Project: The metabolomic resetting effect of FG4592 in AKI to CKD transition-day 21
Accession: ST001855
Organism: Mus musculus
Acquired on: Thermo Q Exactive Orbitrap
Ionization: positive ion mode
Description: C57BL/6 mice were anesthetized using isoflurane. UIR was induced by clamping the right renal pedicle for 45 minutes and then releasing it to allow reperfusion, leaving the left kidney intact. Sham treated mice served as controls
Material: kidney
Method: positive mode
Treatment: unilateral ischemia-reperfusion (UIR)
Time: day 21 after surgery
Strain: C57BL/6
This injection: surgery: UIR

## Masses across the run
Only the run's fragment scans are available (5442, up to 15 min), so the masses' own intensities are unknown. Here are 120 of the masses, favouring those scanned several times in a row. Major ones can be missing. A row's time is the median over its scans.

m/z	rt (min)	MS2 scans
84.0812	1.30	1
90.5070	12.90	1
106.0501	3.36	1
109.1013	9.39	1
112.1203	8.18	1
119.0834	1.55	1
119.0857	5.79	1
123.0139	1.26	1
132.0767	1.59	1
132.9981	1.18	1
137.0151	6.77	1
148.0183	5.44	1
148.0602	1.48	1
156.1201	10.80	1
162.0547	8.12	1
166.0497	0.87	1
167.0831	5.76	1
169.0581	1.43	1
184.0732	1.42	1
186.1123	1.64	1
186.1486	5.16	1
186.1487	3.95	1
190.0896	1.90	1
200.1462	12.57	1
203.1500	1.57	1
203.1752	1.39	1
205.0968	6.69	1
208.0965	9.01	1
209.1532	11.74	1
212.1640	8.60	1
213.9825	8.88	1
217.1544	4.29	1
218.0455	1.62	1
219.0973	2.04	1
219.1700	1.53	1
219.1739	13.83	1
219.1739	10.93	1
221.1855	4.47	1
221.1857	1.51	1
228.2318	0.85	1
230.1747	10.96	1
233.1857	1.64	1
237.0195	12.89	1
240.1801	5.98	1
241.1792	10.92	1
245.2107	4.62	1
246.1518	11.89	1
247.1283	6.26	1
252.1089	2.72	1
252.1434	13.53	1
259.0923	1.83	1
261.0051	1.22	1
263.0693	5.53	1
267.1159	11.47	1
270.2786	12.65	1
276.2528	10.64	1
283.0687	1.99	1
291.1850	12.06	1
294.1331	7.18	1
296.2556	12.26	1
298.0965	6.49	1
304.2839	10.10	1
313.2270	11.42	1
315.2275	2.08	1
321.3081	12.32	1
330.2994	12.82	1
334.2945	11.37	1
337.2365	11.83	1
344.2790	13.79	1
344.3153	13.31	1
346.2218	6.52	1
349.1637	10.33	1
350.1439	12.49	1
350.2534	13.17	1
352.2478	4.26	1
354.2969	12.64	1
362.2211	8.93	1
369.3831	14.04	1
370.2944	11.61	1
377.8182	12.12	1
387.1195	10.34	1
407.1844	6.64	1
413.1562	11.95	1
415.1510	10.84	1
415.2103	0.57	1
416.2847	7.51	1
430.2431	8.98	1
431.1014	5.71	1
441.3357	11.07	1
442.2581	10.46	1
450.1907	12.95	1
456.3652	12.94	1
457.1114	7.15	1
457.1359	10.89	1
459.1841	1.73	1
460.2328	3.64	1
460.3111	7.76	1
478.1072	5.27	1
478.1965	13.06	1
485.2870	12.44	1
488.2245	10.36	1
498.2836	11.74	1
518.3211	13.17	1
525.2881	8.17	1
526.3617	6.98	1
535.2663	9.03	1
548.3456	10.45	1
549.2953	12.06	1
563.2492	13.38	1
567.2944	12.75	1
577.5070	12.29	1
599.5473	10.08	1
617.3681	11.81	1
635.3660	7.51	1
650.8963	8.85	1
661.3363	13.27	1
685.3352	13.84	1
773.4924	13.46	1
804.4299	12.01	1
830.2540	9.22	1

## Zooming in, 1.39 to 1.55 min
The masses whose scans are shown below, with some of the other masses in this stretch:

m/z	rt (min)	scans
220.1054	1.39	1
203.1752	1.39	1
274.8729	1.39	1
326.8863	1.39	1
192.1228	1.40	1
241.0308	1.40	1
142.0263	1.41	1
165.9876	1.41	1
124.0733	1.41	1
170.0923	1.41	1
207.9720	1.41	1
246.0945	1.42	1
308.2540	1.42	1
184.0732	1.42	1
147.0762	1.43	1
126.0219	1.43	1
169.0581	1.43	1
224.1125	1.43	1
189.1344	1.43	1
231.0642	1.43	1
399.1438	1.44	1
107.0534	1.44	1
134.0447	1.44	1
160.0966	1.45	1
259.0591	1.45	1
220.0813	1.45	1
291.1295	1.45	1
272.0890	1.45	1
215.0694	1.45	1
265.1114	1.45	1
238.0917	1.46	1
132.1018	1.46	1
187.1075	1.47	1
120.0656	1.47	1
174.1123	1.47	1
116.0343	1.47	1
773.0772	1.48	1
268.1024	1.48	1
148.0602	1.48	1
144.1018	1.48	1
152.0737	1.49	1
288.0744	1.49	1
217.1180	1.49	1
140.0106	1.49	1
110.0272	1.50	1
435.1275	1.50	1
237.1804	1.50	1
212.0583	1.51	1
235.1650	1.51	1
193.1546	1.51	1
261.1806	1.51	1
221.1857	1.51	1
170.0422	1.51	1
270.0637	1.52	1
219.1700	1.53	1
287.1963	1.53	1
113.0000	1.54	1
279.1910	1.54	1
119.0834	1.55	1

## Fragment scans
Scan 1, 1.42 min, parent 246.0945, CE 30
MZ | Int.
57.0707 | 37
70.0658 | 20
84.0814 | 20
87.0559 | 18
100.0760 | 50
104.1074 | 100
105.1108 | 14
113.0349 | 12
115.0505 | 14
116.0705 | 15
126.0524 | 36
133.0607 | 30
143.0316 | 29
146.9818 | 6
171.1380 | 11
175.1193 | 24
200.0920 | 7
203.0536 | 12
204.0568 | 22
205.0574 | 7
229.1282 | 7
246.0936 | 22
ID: Likely formula C8H17NO6 ([M+Na]+, ion C8H17NNaO6+). This scan alone may not settle the call. (p = 0.92) The spectrum may be mixed.
Candidates for C8H17NO6 [M+Na]+, with the chance of each:
- O=CC(NCCO)C(O)C(O)C(O)CO (in silico) (0.18)
- 2-(2-aminoethoxy)-3,4,5,6-tetrahydroxyhexanal, NCCOC(C=O)C(O)C(O)C(O)CO (0.06)
- none of these (0.76)
Peak formulas, by exact mass:
- 246.0936 C8H17NNaO6+ precursor
- 203.0536 C6H12NaO6+ loss of C2H5N
- 143.0316 C4H8NaO4+ loss of C4H9NO2
- 126.0524 C4H9NNaO2+ loss of C4H8O4
- 116.0705 C5H10NO2+ loss of C3H7NaO4
- 104.1074 C5H14NO+ loss of C3H3NaO5
- 100.0760 C5H10NO+ loss of C3H7NaO5
- 84.0814 C5H10N+ loss of C3H7NaO6
- 70.0658 C4H8N+ loss of C4H9NaO6
- 57.0707 C4H9+ loss of C4H8NNaO6

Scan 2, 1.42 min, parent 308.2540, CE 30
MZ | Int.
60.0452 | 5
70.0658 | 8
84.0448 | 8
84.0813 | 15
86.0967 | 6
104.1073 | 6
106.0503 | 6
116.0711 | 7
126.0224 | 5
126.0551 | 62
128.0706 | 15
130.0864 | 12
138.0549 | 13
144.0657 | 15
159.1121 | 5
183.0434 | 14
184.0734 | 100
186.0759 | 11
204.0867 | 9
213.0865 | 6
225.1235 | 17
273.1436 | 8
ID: Low-mass fragments fit 106.0503 C3H8NO3+, 104.1073 C5H14NO+, 86.0967 C5H12N+, 84.0813 C5H10N+, 84.0448 C4H6NO+, 70.0658 C4H8N+.

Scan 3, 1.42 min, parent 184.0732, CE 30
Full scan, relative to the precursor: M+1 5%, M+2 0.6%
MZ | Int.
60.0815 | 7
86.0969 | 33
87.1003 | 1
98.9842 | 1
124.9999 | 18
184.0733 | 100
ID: Best structure, with high confidence: Phosphocholine, C[N+](C)(C)CCOP(=O)([O-])O (C5H15NO4P, [M]+). (p = 0.97).
Candidates for C5H14NO4P [M]+, with the chance of each:
- Phosphocholine, C[N+](C)(C)CCOP(=O)([O-])O (0.97)
- none of these (0.03)
Peak formulas, by exact mass:
- 184.0733 C5H15NO4P+ precursor
- 124.9999 C2H6O4P+ loss of C3H9N
- 86.0969 C5H12N+ loss of H3PO4
- 60.0815 C3H10N+ protonated trimethylamine

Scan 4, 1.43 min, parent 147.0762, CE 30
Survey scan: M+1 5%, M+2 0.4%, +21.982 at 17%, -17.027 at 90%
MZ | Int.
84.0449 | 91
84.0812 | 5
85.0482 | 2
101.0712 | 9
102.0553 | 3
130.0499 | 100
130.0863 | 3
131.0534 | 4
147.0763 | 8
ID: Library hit: Glutamine; C5H10N2O3; [M+H]+; NC(=O)CCC(N)C(=O)O. (Organic acids and derivatives / Carboxylic acids and derivatives).
Peak formulas, by exact mass:
- 147.0763 C5H11N2O3+ precursor
- 130.0499 C5H8NO3+ loss of NH3
- 102.0553 C4H8NO2+ loss of CH3NO
- 101.0712 C4H9N2O+ loss of CH2O2
- 84.0449 C4H6NO+ loss of CH5NO2

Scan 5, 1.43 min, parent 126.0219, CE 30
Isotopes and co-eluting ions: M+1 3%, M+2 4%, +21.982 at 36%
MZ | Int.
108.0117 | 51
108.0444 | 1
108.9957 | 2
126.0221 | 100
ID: Best structure, with high confidence: Taurine, NCCS(=O)(=O)O (C2H7NO3S, [M+H]+). (p = 0.95). Class: Organic sulfonic acids and derivatives.
Candidates for C2H7NO3S [M+H]+, with the chance of each:
- Taurine, NCCS(=O)(=O)O (0.95)
- none of these (0.05)
Peak formulas, by exact mass:
- 126.0221 C2H8NO3S+ precursor
- 108.9957 C2H5O3S+ loss of NH3
- 108.0117 C2H6NO2S+ loss of H2O

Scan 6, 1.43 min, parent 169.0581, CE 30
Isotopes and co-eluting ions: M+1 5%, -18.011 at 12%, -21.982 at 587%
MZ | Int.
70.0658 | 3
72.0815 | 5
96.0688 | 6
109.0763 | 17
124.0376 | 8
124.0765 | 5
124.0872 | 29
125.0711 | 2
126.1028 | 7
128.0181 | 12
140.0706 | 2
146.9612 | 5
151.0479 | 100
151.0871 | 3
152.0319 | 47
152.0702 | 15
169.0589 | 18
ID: Elutes with scan 4, and together they fit one molecule, C5H10N2O3, as [M+H]+ there and [M+Na]+ here. Likely Glutamine, NC(=O)CCC(N)C(=O)O (C5H10N2O3, [M+Na]+). (p = 0.79). Class: Carboxylic acids and derivatives.
Candidates for C5H10N2O3 [M+Na]+, with the chance of each:
- Glutamine, NC(=O)CCC(N)C(=O)O (0.79)
- none of these (0.21)
Peak formulas, by exact mass:
- 169.0589 C5H10N2NaO3+ precursor
- 152.0319 C5H7NNaO3+ loss of NH3
- 151.0479 C5H8N2NaO2+ loss of H2O
- 124.0376 C4H7NNaO2+ loss of CH3NO
- 72.0815 C4H10N+ loss of CNNaO3

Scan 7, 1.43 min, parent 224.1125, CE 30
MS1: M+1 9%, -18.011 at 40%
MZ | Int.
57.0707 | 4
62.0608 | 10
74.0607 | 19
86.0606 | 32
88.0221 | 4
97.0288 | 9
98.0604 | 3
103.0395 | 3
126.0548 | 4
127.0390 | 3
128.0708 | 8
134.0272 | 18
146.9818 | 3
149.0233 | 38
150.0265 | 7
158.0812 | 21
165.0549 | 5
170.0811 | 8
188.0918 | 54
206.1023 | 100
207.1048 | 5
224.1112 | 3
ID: Elutes with scan 1, and the two masses fit one molecule, C8H17NO6, as [M+Na]+ there and [M+H]+ here. So this ion is probably C8H18NO6+.
Candidates for C8H17NO6 [M+H]+, with the chance of each:
- O=CC(NCCO)C(O)C(O)C(O)CO (in silico) (0.12)
- 3-(2-hydroxyethylamino)-6-(hydroxymethyl)oxane-2,4,5-triol, OCCNC1C(O)OC(CO)C(O)C1O (0.07)
- OCCNCC1OC(O)(CO)C(O)C1O (0.04)
- none of these (0.77)
Peak formulas, by exact mass:
- 224.1112 C8H18NO6+ precursor
- 206.1023 C8H16NO5+ loss of H2O
- 188.0918 C8H14NO4+ loss of 2 H2O
- 170.0811 C8H12NO3+ loss of 3 H2O
- 158.0812 C7H12NO3+
- 128.0708 C6H10NO2+
- 126.0548 C6H8NO2+
- 97.0288 C5H5O2+
- 86.0606 C4H8NO+ loss of C4H10O5
- 74.0607 C3H8NO+ loss of C5H10O5
- 62.0608 C2H8NO+ loss of C6H10O5
- 57.0707 C4H9+ loss of C4H9NO6

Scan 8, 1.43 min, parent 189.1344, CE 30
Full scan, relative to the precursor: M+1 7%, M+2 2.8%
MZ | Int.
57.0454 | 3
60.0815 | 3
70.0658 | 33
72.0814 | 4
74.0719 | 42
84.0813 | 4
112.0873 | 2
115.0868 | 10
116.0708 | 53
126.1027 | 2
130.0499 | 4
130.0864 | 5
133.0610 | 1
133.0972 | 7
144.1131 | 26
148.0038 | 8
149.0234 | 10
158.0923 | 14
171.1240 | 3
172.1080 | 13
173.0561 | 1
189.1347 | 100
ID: Level 2: Targinine | C7H16N4O2 | [M+H]+ | CNC(=N)NCCCC(N)C(=O)O. Compound class: Organic acids and derivatives / Carboxylic acids and derivatives.
Peak formulas, by exact mass:
- 189.1347 C7H17N4O2+ precursor
- 172.1080 C7H14N3O2+ loss of NH3
- 171.1240 C7H15N4O+ loss of H2O
- 158.0923 C6H12N3O2+ loss of CH5N
- 144.1131 C6H14N3O+ loss of CH3NO
- 133.0972 C5H13N2O2+ from *NCCCC(N)C(=O)O
- 126.1027 C6H12N3+ loss of CH5NO2
- 116.0708 C5H10NO2+ from *CCCC(N)C(=O)O
- 115.0868 C5H11N2O+ loss of C2H6N2O
- 112.0873 C5H10N3+ loss of C2H7NO2
- 72.0814 C4H10N+ loss of C3H7N3O2
- 70.0658 C4H8N+ loss of C3H9N3O2
- 57.0454 C2H5N2+ loss of C5H12N2O2

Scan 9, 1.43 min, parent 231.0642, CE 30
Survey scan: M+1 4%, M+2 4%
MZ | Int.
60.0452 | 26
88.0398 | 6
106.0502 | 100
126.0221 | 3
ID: Low-mass fragments fit 106.0502 C3H8NO3+, 88.0398 C3H6NO2+. Ranked ion formulas (unconfirmed): C5H15N2O6S+, score 0.34.

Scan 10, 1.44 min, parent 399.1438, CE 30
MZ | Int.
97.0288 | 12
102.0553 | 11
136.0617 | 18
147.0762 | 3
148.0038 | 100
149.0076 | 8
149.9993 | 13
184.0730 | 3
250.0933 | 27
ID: Likely S-adenosyl-L-methionine, C[S+](CCC(N)C(=O)O)CC1OC(n2cnc3c(N)ncnc32)C(O)C1O (C15H23N6O5S, [M]+). (p = 0.79). Class: 5'-deoxyribonucleosides.
Candidates for C15H23N6O5S [M]+, with the chance of each:
- S-adenosyl-L-methionine, C[S+](CCC(N)C(=O)O)CC1OC(n2cnc3c(N)ncnc32)C(O)C1O (0.79)
- none of these (0.21)
Peak formulas, by exact mass:
- 250.0933 C10H12N5O3+ from *CC1OC(n2cnc3c(N)ncnc32)C(O)C1O
- 102.0553 C4H8NO2+ from *CCC(N)C(=O)O
- 97.0288 C5H5O2+

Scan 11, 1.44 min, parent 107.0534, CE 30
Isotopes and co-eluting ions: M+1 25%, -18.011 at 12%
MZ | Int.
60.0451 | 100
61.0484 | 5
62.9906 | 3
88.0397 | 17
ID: Likely SERINE, NC(CO)C(=O)O (C3H7NO3, [M+H]+). (p = 0.79) Class: Carboxylic acids and derivatives. What was isolated is the M+1 isotope of that ion.

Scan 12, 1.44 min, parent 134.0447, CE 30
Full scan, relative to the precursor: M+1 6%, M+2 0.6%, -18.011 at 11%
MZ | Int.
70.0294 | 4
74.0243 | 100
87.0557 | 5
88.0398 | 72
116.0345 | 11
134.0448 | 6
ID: The ion is C4H8NO4+. (p = 1.00). Class: Carboxylic acids and derivatives.
Peak formulas, by exact mass:
- 134.0448 C4H8NO4+ precursor
- 116.0345 C4H6NO3+ loss of H2O
- 88.0398 C3H6NO2+ loss of CH2O2
- 74.0243 C2H4NO2+ loss of C2H4O2

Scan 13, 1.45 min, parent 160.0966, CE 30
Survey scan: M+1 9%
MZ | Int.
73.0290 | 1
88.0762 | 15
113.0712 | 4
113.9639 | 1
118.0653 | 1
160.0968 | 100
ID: Likely formula C7H13NO3 ([M+H]+, ion C7H14NO3+). (p = 0.71).
Peak formulas, by exact mass:
- 160.0968 C7H14NO3+ precursor
- 88.0762 C4H10NO+ loss of C3H4O2
- 73.0290 C3H5O2+ loss of C4H9NO

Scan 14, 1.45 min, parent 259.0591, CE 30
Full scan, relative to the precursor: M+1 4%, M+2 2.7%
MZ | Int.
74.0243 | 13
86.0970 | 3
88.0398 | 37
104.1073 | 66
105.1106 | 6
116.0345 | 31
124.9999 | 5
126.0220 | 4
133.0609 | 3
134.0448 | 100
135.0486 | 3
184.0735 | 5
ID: Formula C6H14N2O7S ([M+H]+), rings plus double bonds: 1. No structure assigned.
Peak formulas, by exact mass:
- 134.0448 C4H8NO4+ loss of C2H7NO3S
- 116.0345 C4H6NO3+
- 104.1073 C5H14NO+ loss of CHNO6S
- 88.0398 C3H6NO2+ loss of C3H9NO5S
- 74.0243 C2H4NO2+ loss of C4H11NO5S

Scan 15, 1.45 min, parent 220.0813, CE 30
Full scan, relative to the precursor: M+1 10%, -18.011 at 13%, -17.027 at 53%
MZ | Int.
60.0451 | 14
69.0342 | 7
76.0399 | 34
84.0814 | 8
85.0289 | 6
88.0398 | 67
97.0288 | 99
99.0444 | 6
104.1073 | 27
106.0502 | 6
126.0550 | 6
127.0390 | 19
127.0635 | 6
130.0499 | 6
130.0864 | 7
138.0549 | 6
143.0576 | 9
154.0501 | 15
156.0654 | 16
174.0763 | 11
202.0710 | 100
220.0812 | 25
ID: The ion is C8H14NO6+. (p = 1.00). Class: Carboxylic acids and derivatives.
Peak formulas, by exact mass:
- 220.0812 C8H14NO6+ precursor
- 202.0710 C8H12NO5+ loss of H2O
- 174.0763 C7H12NO4+ loss of CH2O2
- 156.0654 C7H10NO3+ loss of CH2O2 + H2O
- 154.0501 C7H8NO3+
- 138.0549 C7H8NO2+
- 130.0864 C6H12NO2+ loss of C2H2O4
- 130.0499 C5H8NO3+ loss of C3H6O3
- 127.0390 C6H7O3+ loss of C2H7NO3
- 126.0550 C6H8NO2+ loss of C2H6O4
- 106.0502 C3H8NO3+ loss of C5H6O3
- 104.1073 C5H14NO+ loss of C3O5
- 99.0444 C5H7O2+ loss of C3H7NO4
- 97.0288 C5H5O2+ loss of C3H9NO4
- 88.0398 C3H6NO2+ loss of C5H8O4
- 85.0289 C4H5O2+ loss of C4H9NO4
- 84.0814 C5H10N+ loss of C3H4O6
- 76.0399 C2H6NO2+ loss of C6H8O4
- 69.0342 C4H5O+ loss of C4H9NO5
- 60.0451 C2H6NO+ loss of C6H8O5

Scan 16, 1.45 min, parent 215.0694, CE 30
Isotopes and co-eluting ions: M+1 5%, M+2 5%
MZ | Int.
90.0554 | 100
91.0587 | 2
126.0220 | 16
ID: Tentative composition C5H15N2O5S+. Another ion of the same compound would help confirm this. (p = 0.69).
Peak formulas, by exact mass:
- 126.0220 C2H8NO3S+ loss of C3H7NO2
- 90.0554 C3H8NO2+ loss of C2H7NO3S

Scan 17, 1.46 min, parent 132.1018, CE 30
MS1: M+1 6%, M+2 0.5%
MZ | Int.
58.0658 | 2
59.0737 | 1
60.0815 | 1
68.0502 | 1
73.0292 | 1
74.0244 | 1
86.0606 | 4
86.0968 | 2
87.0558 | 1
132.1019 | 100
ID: The ion is C6H14NO2+. (p = 0.98).
Candidates, with the chance of each:
- Alanine betaine, CC(C(=O)[O-])[N+](C)(C)C as [M+H]+ (0.16)
- Beta-alanine betaine, C[N+](C)(C)CCC(=O)[O-] as [M+H]+ (0.05)
- (3-hydroxy-2-oxopropyl)-trimethylazanium, C[N+](C)(C)CC(=O)CO as [M]+ (0.03)
- none of these (0.76)
Peak formulas, by exact mass:
- 132.1019 C6H14NO2+ precursor
- 86.0968 C5H12N+ loss of CH2O2
- 86.0606 C4H8NO+ loss of C2H6O
- 74.0244 C2H4NO2+ loss of C4H10
- 73.0292 C3H5O2+ loss of C3H9N
- 68.0502 C4H6N+
- 60.0815 C3H10N+ loss of C3H4O2
- 58.0658 C3H8N+ loss of C3H6O2

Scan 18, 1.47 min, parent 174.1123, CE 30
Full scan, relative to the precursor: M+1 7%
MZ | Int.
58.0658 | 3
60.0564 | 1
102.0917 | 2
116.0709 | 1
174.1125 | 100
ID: Likely formula C8H15NO3 ([M+H]+, ion C8H16NO3+). (p = 0.77).
Peak formulas, by exact mass:
- 174.1125 C8H16NO3+ precursor
- 116.0709 C5H10NO2+ loss of C3H6O
- 102.0917 C5H12NO+ loss of C3H4O2
- 58.0658 C3H8N+ loss of C5H8O3

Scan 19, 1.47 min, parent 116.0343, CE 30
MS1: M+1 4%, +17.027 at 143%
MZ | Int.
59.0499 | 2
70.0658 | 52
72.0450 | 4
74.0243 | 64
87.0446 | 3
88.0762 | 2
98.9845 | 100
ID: The ion is C4H6NO3+. Much of the strong signal is not assigned to this ion.

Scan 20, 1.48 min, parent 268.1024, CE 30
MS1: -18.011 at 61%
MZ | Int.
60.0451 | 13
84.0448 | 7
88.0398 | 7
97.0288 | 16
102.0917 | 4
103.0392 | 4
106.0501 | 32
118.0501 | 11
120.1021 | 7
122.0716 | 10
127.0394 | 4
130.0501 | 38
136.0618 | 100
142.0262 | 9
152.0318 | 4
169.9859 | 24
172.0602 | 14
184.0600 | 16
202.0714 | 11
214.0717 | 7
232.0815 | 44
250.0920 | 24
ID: Likely formula C9H17NO8 ([M+H]+, ion C9H18NO8+). (p = 0.99).
Peak formulas, by exact mass:
- 250.0920 C9H16NO7+ loss of H2O
- 232.0815 C9H14NO6+ loss of 2 H2O
- 214.0717 C9H12NO5+ loss of 3 H2O
- 202.0714 C8H12NO5+
- 184.0600 C8H10NO4+
- 172.0602 C7H10NO4+
- 130.0501 C5H8NO3+ loss of C4H10O5
- 127.0394 C6H7O3+
- 120.1021 C5H14NO2+ loss of C4H4O6
- 118.0501 C4H8NO3+ loss of C5H10O5
- 106.0501 C3H8NO3+ loss of C6H10O5
- 97.0288 C5H5O2+
- 88.0398 C3H6NO2+ loss of C6H12O6
- 84.0448 C4H6NO+ loss of C5H12O7
- 60.0451 C2H6NO+

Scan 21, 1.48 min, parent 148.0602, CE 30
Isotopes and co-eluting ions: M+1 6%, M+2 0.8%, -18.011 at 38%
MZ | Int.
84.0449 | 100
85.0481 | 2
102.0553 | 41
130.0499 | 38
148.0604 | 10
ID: C5H9NO4, seen as [M+H]+. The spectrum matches glutamic acid, NC(CCC(=O)O)C(=O)O (MSI level 2). Compound class: Organic acids and derivatives / Carboxylic acids and derivatives.
Peak formulas, by exact mass:
- 148.0604 C5H10NO4+ precursor
- 130.0499 C5H8NO3+ loss of H2O
- 102.0553 C4H8NO2+ loss of CH2O2
- 84.0449 C4H6NO+ loss of CH2O2 + H2O

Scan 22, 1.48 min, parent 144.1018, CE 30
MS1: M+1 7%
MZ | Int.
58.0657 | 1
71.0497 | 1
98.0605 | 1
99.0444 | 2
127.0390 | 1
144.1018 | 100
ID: The ion is C7H14NO2+. (p = 1.00).
Peak formulas, by exact mass:
- 144.1018 C7H14NO2+ precursor
- 99.0444 C5H7O2+ loss of C2H7N
- 98.0605 C5H8NO+ loss of C2H6O
- 71.0497 C4H7O+ loss of C3H7NO
- 58.0657 C3H8N+ loss of C4H6O2

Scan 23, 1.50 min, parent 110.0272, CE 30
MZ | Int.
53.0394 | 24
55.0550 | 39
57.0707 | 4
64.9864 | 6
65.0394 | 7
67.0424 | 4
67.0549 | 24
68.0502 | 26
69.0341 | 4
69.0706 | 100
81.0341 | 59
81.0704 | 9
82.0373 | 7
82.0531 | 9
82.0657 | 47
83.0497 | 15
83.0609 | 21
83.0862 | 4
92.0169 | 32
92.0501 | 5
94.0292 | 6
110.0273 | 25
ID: The ion is C2H8NO2S+. This scan alone may not settle the call. Much of the strong signal is not assigned to this ion.

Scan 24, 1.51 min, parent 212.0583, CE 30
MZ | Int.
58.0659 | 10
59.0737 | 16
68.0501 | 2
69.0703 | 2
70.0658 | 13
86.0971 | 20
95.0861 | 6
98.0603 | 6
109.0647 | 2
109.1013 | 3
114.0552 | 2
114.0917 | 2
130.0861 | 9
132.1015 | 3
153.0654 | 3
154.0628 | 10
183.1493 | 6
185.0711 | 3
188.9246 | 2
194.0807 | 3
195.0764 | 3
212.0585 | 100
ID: Losses from the precursor: SO3 to 132.1015. Low-mass fragments fit 130.0861 C6H12NO2+, 114.0917 C6H12NO+, 109.0647 C7H9O+, 98.0603 C5H8NO+, 95.0861 C7H11+, 86.0971 C5H12N+, 70.0658 C4H8N+, 69.0703 C5H9+, 68.0501 C4H6N+. Possible markers: 86.0971 (leucine or isoleucine immonium), 70.0658 (proline immonium).

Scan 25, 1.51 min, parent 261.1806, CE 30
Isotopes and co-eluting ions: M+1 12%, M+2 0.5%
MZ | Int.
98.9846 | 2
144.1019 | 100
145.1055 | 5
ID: Tentative composition C12H25N2O4+. (p = 0.86).
Peak formulas, by exact mass:
- 144.1019 C7H14NO2+ loss of C5H11NO2

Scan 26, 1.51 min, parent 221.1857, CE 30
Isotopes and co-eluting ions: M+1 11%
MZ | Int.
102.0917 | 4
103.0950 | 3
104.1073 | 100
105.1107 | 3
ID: Tentative composition C10H25N2O3+. Another ion of the same compound would help confirm this. (p = 0.88).
Peak formulas, by exact mass:
- 104.1073 C5H14NO+ loss of C5H11NO2

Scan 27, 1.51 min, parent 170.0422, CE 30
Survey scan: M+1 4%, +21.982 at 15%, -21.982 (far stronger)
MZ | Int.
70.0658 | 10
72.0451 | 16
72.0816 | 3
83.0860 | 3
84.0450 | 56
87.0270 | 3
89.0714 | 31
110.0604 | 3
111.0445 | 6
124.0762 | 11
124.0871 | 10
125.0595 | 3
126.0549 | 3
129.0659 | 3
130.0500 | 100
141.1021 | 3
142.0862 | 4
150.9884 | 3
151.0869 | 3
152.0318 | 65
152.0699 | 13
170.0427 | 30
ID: Elutes with scan 21, and together they fit one molecule, C5H9NO4, as [M+H]+ there and [M+Na]+ here. Tentatively glutamic acid, NC(CCC(=O)O)C(=O)O (C5H9NO4, [M+Na]+). (p = 0.53).
Candidates for C5H9NO4 [M+Na]+, with the chance of each:
- glutamic acid, NC(CCC(=O)O)C(=O)O (0.53)
- N-acetylserine, CC(=O)NC(CO)C(=O)O (0.04)
- none of these (0.43)
Peak formulas, by exact mass:
- 170.0427 C5H9NNaO4+ precursor
- 152.0318 C5H7NNaO3+ loss of H2O
- 130.0500 C5H8NO3+ loss of HNaO
- 84.0450 C4H6NO+ loss of CH3NaO3
- 72.0451 C3H6NO+ loss of C2H3NaO3

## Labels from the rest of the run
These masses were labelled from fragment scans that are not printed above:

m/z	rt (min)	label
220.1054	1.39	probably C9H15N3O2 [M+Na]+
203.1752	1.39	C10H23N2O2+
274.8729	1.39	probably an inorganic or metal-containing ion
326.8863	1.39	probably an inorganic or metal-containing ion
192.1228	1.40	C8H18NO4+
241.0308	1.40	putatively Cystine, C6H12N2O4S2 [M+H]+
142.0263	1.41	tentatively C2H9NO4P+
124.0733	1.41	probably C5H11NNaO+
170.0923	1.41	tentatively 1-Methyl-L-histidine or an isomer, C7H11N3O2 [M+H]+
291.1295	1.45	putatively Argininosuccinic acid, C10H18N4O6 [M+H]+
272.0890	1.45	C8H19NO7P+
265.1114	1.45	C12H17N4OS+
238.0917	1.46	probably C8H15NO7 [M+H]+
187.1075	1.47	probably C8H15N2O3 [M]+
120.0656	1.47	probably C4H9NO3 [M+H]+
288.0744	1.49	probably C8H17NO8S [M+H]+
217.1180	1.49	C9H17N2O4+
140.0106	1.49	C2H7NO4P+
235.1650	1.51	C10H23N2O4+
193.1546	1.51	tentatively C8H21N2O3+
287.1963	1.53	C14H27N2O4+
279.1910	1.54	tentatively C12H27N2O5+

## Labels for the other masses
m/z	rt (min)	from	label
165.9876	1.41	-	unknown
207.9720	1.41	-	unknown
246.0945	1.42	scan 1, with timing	probably [M+Na]+ of the molecule that gives 224.1125 (C8H17NO6)
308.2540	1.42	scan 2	unknown
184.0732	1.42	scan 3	Phosphocholine, C5H15NO4P [M]+
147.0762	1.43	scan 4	putatively Glutamine, C5H10N2O3 [M+H]+
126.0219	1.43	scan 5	Taurine, C2H7NO3S [M+H]+
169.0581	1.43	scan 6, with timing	probably [M+Na]+ of the molecule that gives 147.0762 (putatively Glutamine)
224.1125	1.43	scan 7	probably C8H17NO6 [M+H]+
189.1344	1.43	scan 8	putatively Targinine, C7H16N4O2 [M+H]+
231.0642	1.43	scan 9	unknown
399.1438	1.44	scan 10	likely S-adenosyl-L-methionine, C15H23N6O5S [M]+
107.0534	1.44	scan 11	perhaps an isotope peak of C3H8NO3+
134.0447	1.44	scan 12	C4H8NO4+
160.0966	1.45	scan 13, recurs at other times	probably C7H13NO3 [M+H]+ (perhaps background, or a peak's tail)
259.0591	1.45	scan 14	probably C6H14N2O7S [M+H]+
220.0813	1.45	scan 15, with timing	probably [M+H-H2O]+ of the molecule that gives 238.0917 (C8H15NO7)
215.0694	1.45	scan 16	tentatively C5H15N2O5S+
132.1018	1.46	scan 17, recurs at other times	C6H14NO2+ (perhaps background, or a peak's tail)
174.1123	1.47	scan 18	probably C8H15NO3 [M+H]+
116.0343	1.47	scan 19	probably C4H6NO3+ (the spectrum may be mixed)
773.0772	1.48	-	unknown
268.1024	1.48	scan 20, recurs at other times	probably C9H17NO8 [M+H]+ (perhaps background, or a peak's tail)
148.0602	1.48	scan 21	putatively glutamic acid, C5H9NO4 [M+H]+
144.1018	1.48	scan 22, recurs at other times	C7H14NO2+ (perhaps background, or a peak's tail)
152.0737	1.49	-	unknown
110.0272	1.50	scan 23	probably C2H8NO2S+ (the spectrum may be mixed)
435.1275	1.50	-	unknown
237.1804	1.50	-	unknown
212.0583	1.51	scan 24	unknown
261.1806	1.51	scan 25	tentatively C12H25N2O4+
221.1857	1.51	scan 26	tentatively C10H25N2O3+
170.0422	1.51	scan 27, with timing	probably [M+Na]+ of the molecule that gives 148.0602 (putatively glutamic acid)
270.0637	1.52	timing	probably [M+H-H2O]+ of the molecule that gives 288.0744 (C8H17NO8S)
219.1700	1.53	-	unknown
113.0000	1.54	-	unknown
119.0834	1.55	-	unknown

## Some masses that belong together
- At 1.43 min, 2 masses probably come from one molecule, putatively Glutamine (C5H10N2O3): 147.0762 [M+H]+ and 169.0581 [M+Na]+.
- At 1.43 min, 2 masses probably come from one molecule, C8H17NO6: 224.1125 [M+H]+ and 246.0945 [M+Na]+.
- At 1.46 min, 2 masses probably come from one molecule, C8H15NO7: 238.0917 [M+H]+ and 220.0813 [M+H-H2O]+.
- At 1.48 min, 2 masses probably come from one molecule, putatively glutamic acid (C5H9NO4): 148.0602 [M+H]+ and 170.0422 [M+Na]+.
- At 1.49 min, 2 masses probably come from one molecule, C8H17NO8S: 288.0744 [M+H]+ and 270.0637 [M+H-H2O]+.